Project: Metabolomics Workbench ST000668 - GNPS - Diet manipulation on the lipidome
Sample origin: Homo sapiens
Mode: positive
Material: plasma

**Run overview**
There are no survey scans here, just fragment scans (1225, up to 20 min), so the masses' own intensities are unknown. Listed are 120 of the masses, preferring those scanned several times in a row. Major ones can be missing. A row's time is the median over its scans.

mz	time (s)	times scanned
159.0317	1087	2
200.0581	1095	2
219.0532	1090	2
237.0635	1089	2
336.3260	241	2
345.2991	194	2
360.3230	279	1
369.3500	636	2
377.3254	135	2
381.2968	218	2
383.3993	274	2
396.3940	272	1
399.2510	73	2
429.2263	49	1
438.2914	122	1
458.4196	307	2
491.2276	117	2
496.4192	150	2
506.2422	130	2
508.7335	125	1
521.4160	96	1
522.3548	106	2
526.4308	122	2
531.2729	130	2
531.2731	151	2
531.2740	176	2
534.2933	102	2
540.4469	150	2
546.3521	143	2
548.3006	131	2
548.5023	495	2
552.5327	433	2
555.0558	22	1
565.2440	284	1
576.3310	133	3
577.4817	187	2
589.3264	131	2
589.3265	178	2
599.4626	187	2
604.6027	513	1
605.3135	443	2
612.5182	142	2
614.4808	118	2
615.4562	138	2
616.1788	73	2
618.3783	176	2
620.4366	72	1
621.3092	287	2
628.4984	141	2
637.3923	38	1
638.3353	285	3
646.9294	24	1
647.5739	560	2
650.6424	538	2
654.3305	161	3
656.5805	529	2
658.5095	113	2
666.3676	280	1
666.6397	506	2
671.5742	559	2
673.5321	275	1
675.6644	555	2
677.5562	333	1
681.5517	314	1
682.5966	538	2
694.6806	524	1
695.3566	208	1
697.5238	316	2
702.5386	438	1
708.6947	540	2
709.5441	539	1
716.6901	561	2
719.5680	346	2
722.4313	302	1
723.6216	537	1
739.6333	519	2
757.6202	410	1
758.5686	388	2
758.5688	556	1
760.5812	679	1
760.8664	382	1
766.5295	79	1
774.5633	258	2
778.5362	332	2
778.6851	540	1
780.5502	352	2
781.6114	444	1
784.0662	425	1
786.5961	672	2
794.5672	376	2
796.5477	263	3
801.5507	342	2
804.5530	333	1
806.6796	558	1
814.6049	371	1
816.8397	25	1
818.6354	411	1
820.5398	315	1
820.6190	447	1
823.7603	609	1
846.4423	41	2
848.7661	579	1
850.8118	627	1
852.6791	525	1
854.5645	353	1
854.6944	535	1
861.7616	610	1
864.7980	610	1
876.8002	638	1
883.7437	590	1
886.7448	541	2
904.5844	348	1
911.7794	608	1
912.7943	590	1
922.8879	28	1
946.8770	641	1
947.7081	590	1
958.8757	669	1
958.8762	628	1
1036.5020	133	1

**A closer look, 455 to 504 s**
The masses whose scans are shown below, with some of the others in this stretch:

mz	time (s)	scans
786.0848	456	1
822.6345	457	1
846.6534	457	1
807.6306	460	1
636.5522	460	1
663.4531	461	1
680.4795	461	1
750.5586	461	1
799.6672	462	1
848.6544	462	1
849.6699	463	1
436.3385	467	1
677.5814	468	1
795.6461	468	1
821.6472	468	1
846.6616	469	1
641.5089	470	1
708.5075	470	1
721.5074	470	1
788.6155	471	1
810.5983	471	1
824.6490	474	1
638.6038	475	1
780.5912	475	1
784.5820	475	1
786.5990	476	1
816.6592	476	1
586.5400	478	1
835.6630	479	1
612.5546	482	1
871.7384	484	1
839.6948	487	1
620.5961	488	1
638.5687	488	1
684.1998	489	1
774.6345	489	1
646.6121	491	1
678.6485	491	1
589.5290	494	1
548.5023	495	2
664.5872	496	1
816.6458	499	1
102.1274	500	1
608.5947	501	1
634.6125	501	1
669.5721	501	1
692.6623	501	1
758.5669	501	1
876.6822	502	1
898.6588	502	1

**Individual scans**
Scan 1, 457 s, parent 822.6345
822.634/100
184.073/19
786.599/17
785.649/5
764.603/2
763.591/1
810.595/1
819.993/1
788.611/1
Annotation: ether phosphatidylcholine; PC O-40:5; C48H88NO7P; [M+H]+. Sum composition; the individual chains are not resolved.
Peak assignments:
184.073 = C5H15NO4P+
764.603 = C46H85O6P+•
822.634 = C48H89NO7P+ precursor

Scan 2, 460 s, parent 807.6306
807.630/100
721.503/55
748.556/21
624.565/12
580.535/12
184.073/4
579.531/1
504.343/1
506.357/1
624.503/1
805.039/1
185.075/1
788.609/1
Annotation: The ion is C45H89N2NaO6P+.

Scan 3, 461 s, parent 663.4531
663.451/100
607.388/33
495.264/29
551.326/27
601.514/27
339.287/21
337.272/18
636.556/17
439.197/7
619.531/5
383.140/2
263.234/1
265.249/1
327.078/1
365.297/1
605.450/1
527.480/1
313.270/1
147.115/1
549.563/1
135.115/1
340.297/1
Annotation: Likely formula C42H63O4P ([M+H]+, ion C42H64O4P+).

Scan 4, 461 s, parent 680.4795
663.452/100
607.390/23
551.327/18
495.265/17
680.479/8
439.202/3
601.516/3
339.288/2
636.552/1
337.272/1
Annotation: Elutes with scan 3, and the two masses fit one molecule, C42H63O4P, as [M+H]+ there and [M+NH4]+ here. [M+NH4]+ of C42H63O4P, probably Tris(2,4-di-tert-butylphenyl)phosphate, CC(C)(C)c1ccc(OP(=O)(Oc2ccc(C(C)(C)C)cc2C(C)(C)C)Oc2ccc(C(C)(C)C)cc2C(C)(C)C)c(C(C)(C)C)c1. Estimated probability 0.73. Likely class: Organic phosphoric acids and derivatives.
Ranked candidates for C42H63O4P [M+NH4]+:
Tris(2,4-di-tert-butylphenyl)phosphate, CC(C)(C)c1ccc(OP(=O)(Oc2ccc(C(C)(C)C)cc2C(C)(C)C)Oc2ccc(C(C)(C)C)cc2C(C)(C)C)c(C(C)(C)C)c1 0.73
tris(3,5-ditert-butylphenyl) phosphate, CC(C)(C)c1cc(OP(=O)(Oc2cc(C(C)(C)C)cc(C(C)(C)C)c2)Oc2cc(C(C)(C)C)cc(C(C)(C)C)c2)cc(C(C)(C)C)c1 0.04
something else 0.23
Peak assignments:
495.265 = C30H40O4P+
551.327 = C34H48O4P+
607.390 = C38H56O4P+
663.452 = C42H64O4P+
680.479 = C42H67NO4P+ precursor

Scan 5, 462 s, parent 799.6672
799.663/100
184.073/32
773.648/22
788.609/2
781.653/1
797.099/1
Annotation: Level 3: SM 41:2;O2 | C46H91N2O6P | [M+H]+.
Peak assignments:
184.073 = C5H15NO4P+
773.648 = C44H90N2O6P+
799.663 = C46H92N2O6P+ precursor

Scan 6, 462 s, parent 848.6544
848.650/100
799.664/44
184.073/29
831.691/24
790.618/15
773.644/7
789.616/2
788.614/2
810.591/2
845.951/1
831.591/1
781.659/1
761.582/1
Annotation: Level 3: PC O-42:6 | C50H90NO7P | [M+H]+. Sum composition; the individual chains are not resolved.
Peak assignments:
184.073 = C5H15NO4P+
789.616 = C48H86O6P+
790.618 = C48H87O6P+•
848.650 = C50H91NO7P+ precursor

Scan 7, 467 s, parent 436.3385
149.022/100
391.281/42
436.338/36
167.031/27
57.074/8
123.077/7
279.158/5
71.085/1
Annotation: Likely formula C26H42O4 ([M+NH4]+, ion C26H46NO4+). Estimated probability 0.89.
Ranked candidates for C26H42O4 [M+NH4]+:
Dinonyl phthalate, CCCCCCCCCOC(=O)c1ccccc1C(=O)OCCCCCCCCC 0.11
Octyl decyl phthalate, CCCCCCCCCCOC(=O)c1ccccc1C(=O)OCCCCCCCC 0.05
1-O-heptyl 2-O-undecyl benzene-1,2-dicarboxylate, CCCCCCCCCCCOC(=O)c1ccccc1C(=O)OCCCCCCC 0.04
bis(2-ethylheptyl) benzene-1,2-dicarboxylate, CCCCCC(CC)COC(=O)c1ccccc1C(=O)OCC(CC)CCCCC 0.03
something else 0.77
Peak assignments:
149.022 = C8H5O3+
279.158 = C16H23O4+
436.338 = C26H46NO4+ precursor

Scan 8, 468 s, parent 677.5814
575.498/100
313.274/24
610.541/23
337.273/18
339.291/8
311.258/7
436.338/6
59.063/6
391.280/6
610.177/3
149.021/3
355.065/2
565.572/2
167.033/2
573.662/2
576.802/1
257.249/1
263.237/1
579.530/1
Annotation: Tentative composition C41H77N2O5+. This ion alone may not settle the call.

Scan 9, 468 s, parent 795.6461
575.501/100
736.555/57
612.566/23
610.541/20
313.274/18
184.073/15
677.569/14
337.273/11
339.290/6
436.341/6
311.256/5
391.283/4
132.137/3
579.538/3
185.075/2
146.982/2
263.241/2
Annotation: Tentative composition C51H87O6+.
Peak assignments:
311.256 = C19H35O3+
313.274 = C19H37O3+
337.273 = C21H37O3+
339.290 = C21H39O3+
391.283 = C24H39O4+
575.501 = C37H67O4+

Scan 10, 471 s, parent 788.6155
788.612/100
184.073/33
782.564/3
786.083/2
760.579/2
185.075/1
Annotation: Lipid: PC 36:1 (C44H86NO8P, [M+H]+). Sum composition; the individual chains are not resolved.
Peak assignments:
184.073 = C5H15NO4P+
760.579 = C42H83NO8P+
788.612 = C44H87NO8P+ precursor

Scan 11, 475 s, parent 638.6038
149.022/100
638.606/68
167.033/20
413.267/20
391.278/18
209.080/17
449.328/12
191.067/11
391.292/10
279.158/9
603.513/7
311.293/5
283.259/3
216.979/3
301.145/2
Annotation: Tentative composition C40H80NO4+. A better scan would help confirm this.

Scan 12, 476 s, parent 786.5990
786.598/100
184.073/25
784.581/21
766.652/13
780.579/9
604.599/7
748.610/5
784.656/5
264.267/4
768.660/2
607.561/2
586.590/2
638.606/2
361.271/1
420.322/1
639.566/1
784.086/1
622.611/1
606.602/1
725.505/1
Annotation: Fragments are those of a phosphatidylcholine. Mass fits PC 36:2, C44H84NO8P, as [M+H]+.
Peak assignments:
184.073 = C5H15NO4P+
264.267 = C18H34N+
361.271 = C23H37O3+
586.590 = C40H76NO+
604.599 = C40H78NO2+
638.606 = C40H80NO4+
786.598 = C44H85NO8P+ precursor

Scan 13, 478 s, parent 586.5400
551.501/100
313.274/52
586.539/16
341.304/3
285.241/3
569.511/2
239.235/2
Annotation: Fragments are those of a diacylglycerol. Mass fits DG 16:0_16:0, C35H68O5, as [M+NH4]+.
Peak assignments:
313.274 = C19H37O3+
551.501 = C35H67O4+
586.539 = C35H72NO5+ precursor

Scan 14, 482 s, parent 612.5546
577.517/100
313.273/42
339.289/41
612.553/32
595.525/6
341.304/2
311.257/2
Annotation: Level 3: DG 16:0_18:1 | C37H70O5 | [M+NH4]+.
Peak assignments:
313.273 = C19H37O3+
339.289 = C21H39O3+
577.517 = C37H69O4+
612.553 = C37H74NO5+ precursor

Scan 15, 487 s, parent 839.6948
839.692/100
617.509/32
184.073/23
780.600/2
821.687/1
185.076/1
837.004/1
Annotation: [M+H]+ of SM 44:3;O2, C49H95N2O6P (rule-based lipid annotation).
Peak assignments:
184.073 = C5H15NO4P+
839.692 = C49H96N2O6P+ precursor

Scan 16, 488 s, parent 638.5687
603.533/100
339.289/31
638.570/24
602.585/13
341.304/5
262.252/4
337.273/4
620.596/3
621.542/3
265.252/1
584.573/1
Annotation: Fragments are those of a diacylglycerol. Mass fits DG 18:1_18:1, C39H72O5, as [M+NH4]+.
Peak assignments:
262.252 = C18H32N+
337.273 = C21H37O3+
339.289 = C21H39O3+
341.304 = C21H41O3+
603.533 = C39H71O4+
638.570 = C39H76NO5+ precursor

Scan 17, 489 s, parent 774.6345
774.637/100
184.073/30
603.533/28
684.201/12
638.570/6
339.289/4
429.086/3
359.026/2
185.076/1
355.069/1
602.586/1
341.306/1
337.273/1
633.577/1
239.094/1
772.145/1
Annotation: ether phosphatidylcholine; PC O-36:1; C44H88NO7P; [M+H]+.
Peak assignments:
184.073 = C5H15NO4P+
339.289 = C21H39O3+
774.637 = C44H89NO7P+ precursor

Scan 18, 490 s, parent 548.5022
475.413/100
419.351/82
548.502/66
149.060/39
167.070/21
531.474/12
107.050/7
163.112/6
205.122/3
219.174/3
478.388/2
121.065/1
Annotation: The ion is C35H66NO3+. Estimated probability 1.00.
Peak assignments:
107.050 = C7H7O+
149.060 = C9H9O2+
163.112 = C11H15O+
167.070 = C9H11O3+
419.351 = C27H47O3+
475.413 = C31H55O3+
531.474 = C35H63O3+
548.502 = C35H66NO3+ precursor

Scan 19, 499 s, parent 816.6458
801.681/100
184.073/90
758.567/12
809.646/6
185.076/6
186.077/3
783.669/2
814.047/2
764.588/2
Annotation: [M+H]+ of PC 38:1, C46H90NO8P (rule-based lipid annotation). Only the total of carbons and double bonds is known.
Peak assignments:
184.073 = C5H15NO4P+
758.567 = C42H81NO8P+

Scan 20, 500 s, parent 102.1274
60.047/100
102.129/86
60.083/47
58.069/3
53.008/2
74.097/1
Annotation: Tentative composition C6H16N+. Much of the strong signal is not assigned to this ion.

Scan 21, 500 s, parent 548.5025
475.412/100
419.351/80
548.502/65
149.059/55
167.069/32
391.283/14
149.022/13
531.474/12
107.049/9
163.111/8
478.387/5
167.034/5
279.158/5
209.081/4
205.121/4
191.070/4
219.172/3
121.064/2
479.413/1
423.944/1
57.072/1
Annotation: [M+NH4]+ of C35H62O3; probably Irganox 1076, CCCCCCCCCCCCCCCCCCOC(=O)CCc1cc(C(C)(C)C)c(O)c(C(C)(C)C)c1 or a near isomer. Estimated probability 0.76.
Peak assignments:
107.049 = C7H7O+
149.059 = C9H9O2+
163.111 = C11H15O+
167.069 = C9H11O3+
205.121 = C13H17O2+
419.351 = C27H47O3+
475.412 = C31H55O3+
531.474 = C35H63O3+
548.502 = C35H66NO3+ precursor

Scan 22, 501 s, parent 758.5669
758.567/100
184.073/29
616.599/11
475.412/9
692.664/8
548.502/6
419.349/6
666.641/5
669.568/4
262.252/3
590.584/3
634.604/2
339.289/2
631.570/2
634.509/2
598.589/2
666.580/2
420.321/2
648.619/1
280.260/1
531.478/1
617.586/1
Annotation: Lipid: PC 34:2 (C42H80NO8P, [M+H]+).
Peak assignments:
184.073 = C5H15NO4P+
262.252 = C18H32N+
339.289 = C21H39O3+
419.349 = C27H47O3+
420.321 = C22H47NO4P+
475.412 = C31H55O3+
548.502 = C35H66NO3+
590.584 = C39H76NO2+
616.599 = C41H78NO2+
631.570 = C41H75O4+
758.567 = C42H81NO8P+ precursor

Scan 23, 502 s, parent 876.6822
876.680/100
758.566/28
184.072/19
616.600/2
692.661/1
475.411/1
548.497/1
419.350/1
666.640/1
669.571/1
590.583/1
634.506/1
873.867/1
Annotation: Lipid: PC O-44:6 (C52H94NO7P, [M+H]+).
Peak assignments:
184.072 = C5H15NO4P+
616.600 = C41H78NO2+
876.680 = C52H95NO7P+ precursor

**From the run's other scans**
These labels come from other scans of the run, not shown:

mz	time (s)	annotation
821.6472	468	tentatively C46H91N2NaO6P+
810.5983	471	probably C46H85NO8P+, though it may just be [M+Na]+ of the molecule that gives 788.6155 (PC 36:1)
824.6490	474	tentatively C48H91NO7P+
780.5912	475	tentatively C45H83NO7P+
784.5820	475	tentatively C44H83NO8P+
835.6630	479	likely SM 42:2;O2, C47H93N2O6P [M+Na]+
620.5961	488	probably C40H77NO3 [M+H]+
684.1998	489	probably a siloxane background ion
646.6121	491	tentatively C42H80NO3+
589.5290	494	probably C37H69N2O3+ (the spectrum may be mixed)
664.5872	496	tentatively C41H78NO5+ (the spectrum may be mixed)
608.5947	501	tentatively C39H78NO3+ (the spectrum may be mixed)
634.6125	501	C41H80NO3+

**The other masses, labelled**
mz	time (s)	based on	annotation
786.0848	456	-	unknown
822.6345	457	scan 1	PC O-40:5, C48H88NO7P [M+H]+
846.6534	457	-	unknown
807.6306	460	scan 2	probably C45H89N2NaO6P+
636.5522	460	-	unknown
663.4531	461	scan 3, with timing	probably [M+H]+ of the molecule that gives 680.4795 (likely Tris(2,4-di-tert-butylphenyl)phosphate), usually a lab contaminant
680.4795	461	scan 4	likely Tris(2,4-di-tert-butylphenyl)phosphate, C42H63O4P [M+NH4]+, usually a lab contaminant
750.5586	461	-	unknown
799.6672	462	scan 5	SM 41:2;O2, C46H91N2O6P [M+H]+
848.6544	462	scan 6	PC O-42:6, C50H90NO7P [M+H]+
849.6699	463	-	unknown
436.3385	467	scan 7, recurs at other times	probably C26H42O4 [M+NH4]+ (perhaps background, or a peak's tail)
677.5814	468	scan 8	tentatively C41H77N2O5+
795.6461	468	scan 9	tentatively C51H87O6+
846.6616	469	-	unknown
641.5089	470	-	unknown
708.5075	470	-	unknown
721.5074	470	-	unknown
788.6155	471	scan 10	PC 36:1, C44H86NO8P [M+H]+
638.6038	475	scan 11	tentatively C40H80NO4+
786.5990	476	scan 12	PC 36:2, C44H84NO8P [M+H]+
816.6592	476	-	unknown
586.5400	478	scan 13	DG 16:0_16:0, C35H68O5 [M+NH4]+
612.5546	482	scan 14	DG 16:0_18:1, C37H70O5 [M+NH4]+
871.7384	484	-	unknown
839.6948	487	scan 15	SM 44:3;O2, C49H95N2O6P [M+H]+
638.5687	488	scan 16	DG 18:1_18:1, C39H72O5 [M+NH4]+
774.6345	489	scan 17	PC O-36:1, C44H88NO7P [M+H]+
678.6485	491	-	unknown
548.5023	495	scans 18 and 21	likely Irganox 1076 or an isomer, C35H62O3 [M+NH4]+, usually a lab contaminant
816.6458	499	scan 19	PC 38:1, C46H90NO8P [M+H]+
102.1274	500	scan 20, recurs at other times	tentatively C6H16N+ (the spectrum may be mixed) (perhaps background, or a peak's tail)
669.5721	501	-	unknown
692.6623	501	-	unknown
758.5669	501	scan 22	PC 34:2, C42H80NO8P [M+H]+
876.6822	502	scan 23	PC O-44:6, C52H94NO7P [M+H]+
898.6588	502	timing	probably [M+Na]+ of the molecule that gives 876.6822 (PC O-44:6)

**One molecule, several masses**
- At 461 s, 2 masses probably come from one molecule, likely Tris(2,4-di-tert-butylphenyl)phosphate (C42H63O4P), usually a lab contaminant: 680.4795 [M+NH4]+ and 663.4531 [M+H]+.
- At 502 s, 2 masses probably come from one molecule, PC O-44:6 (C52H94NO7P): 876.6822 [M+H]+ and 898.6588 [M+Na]+.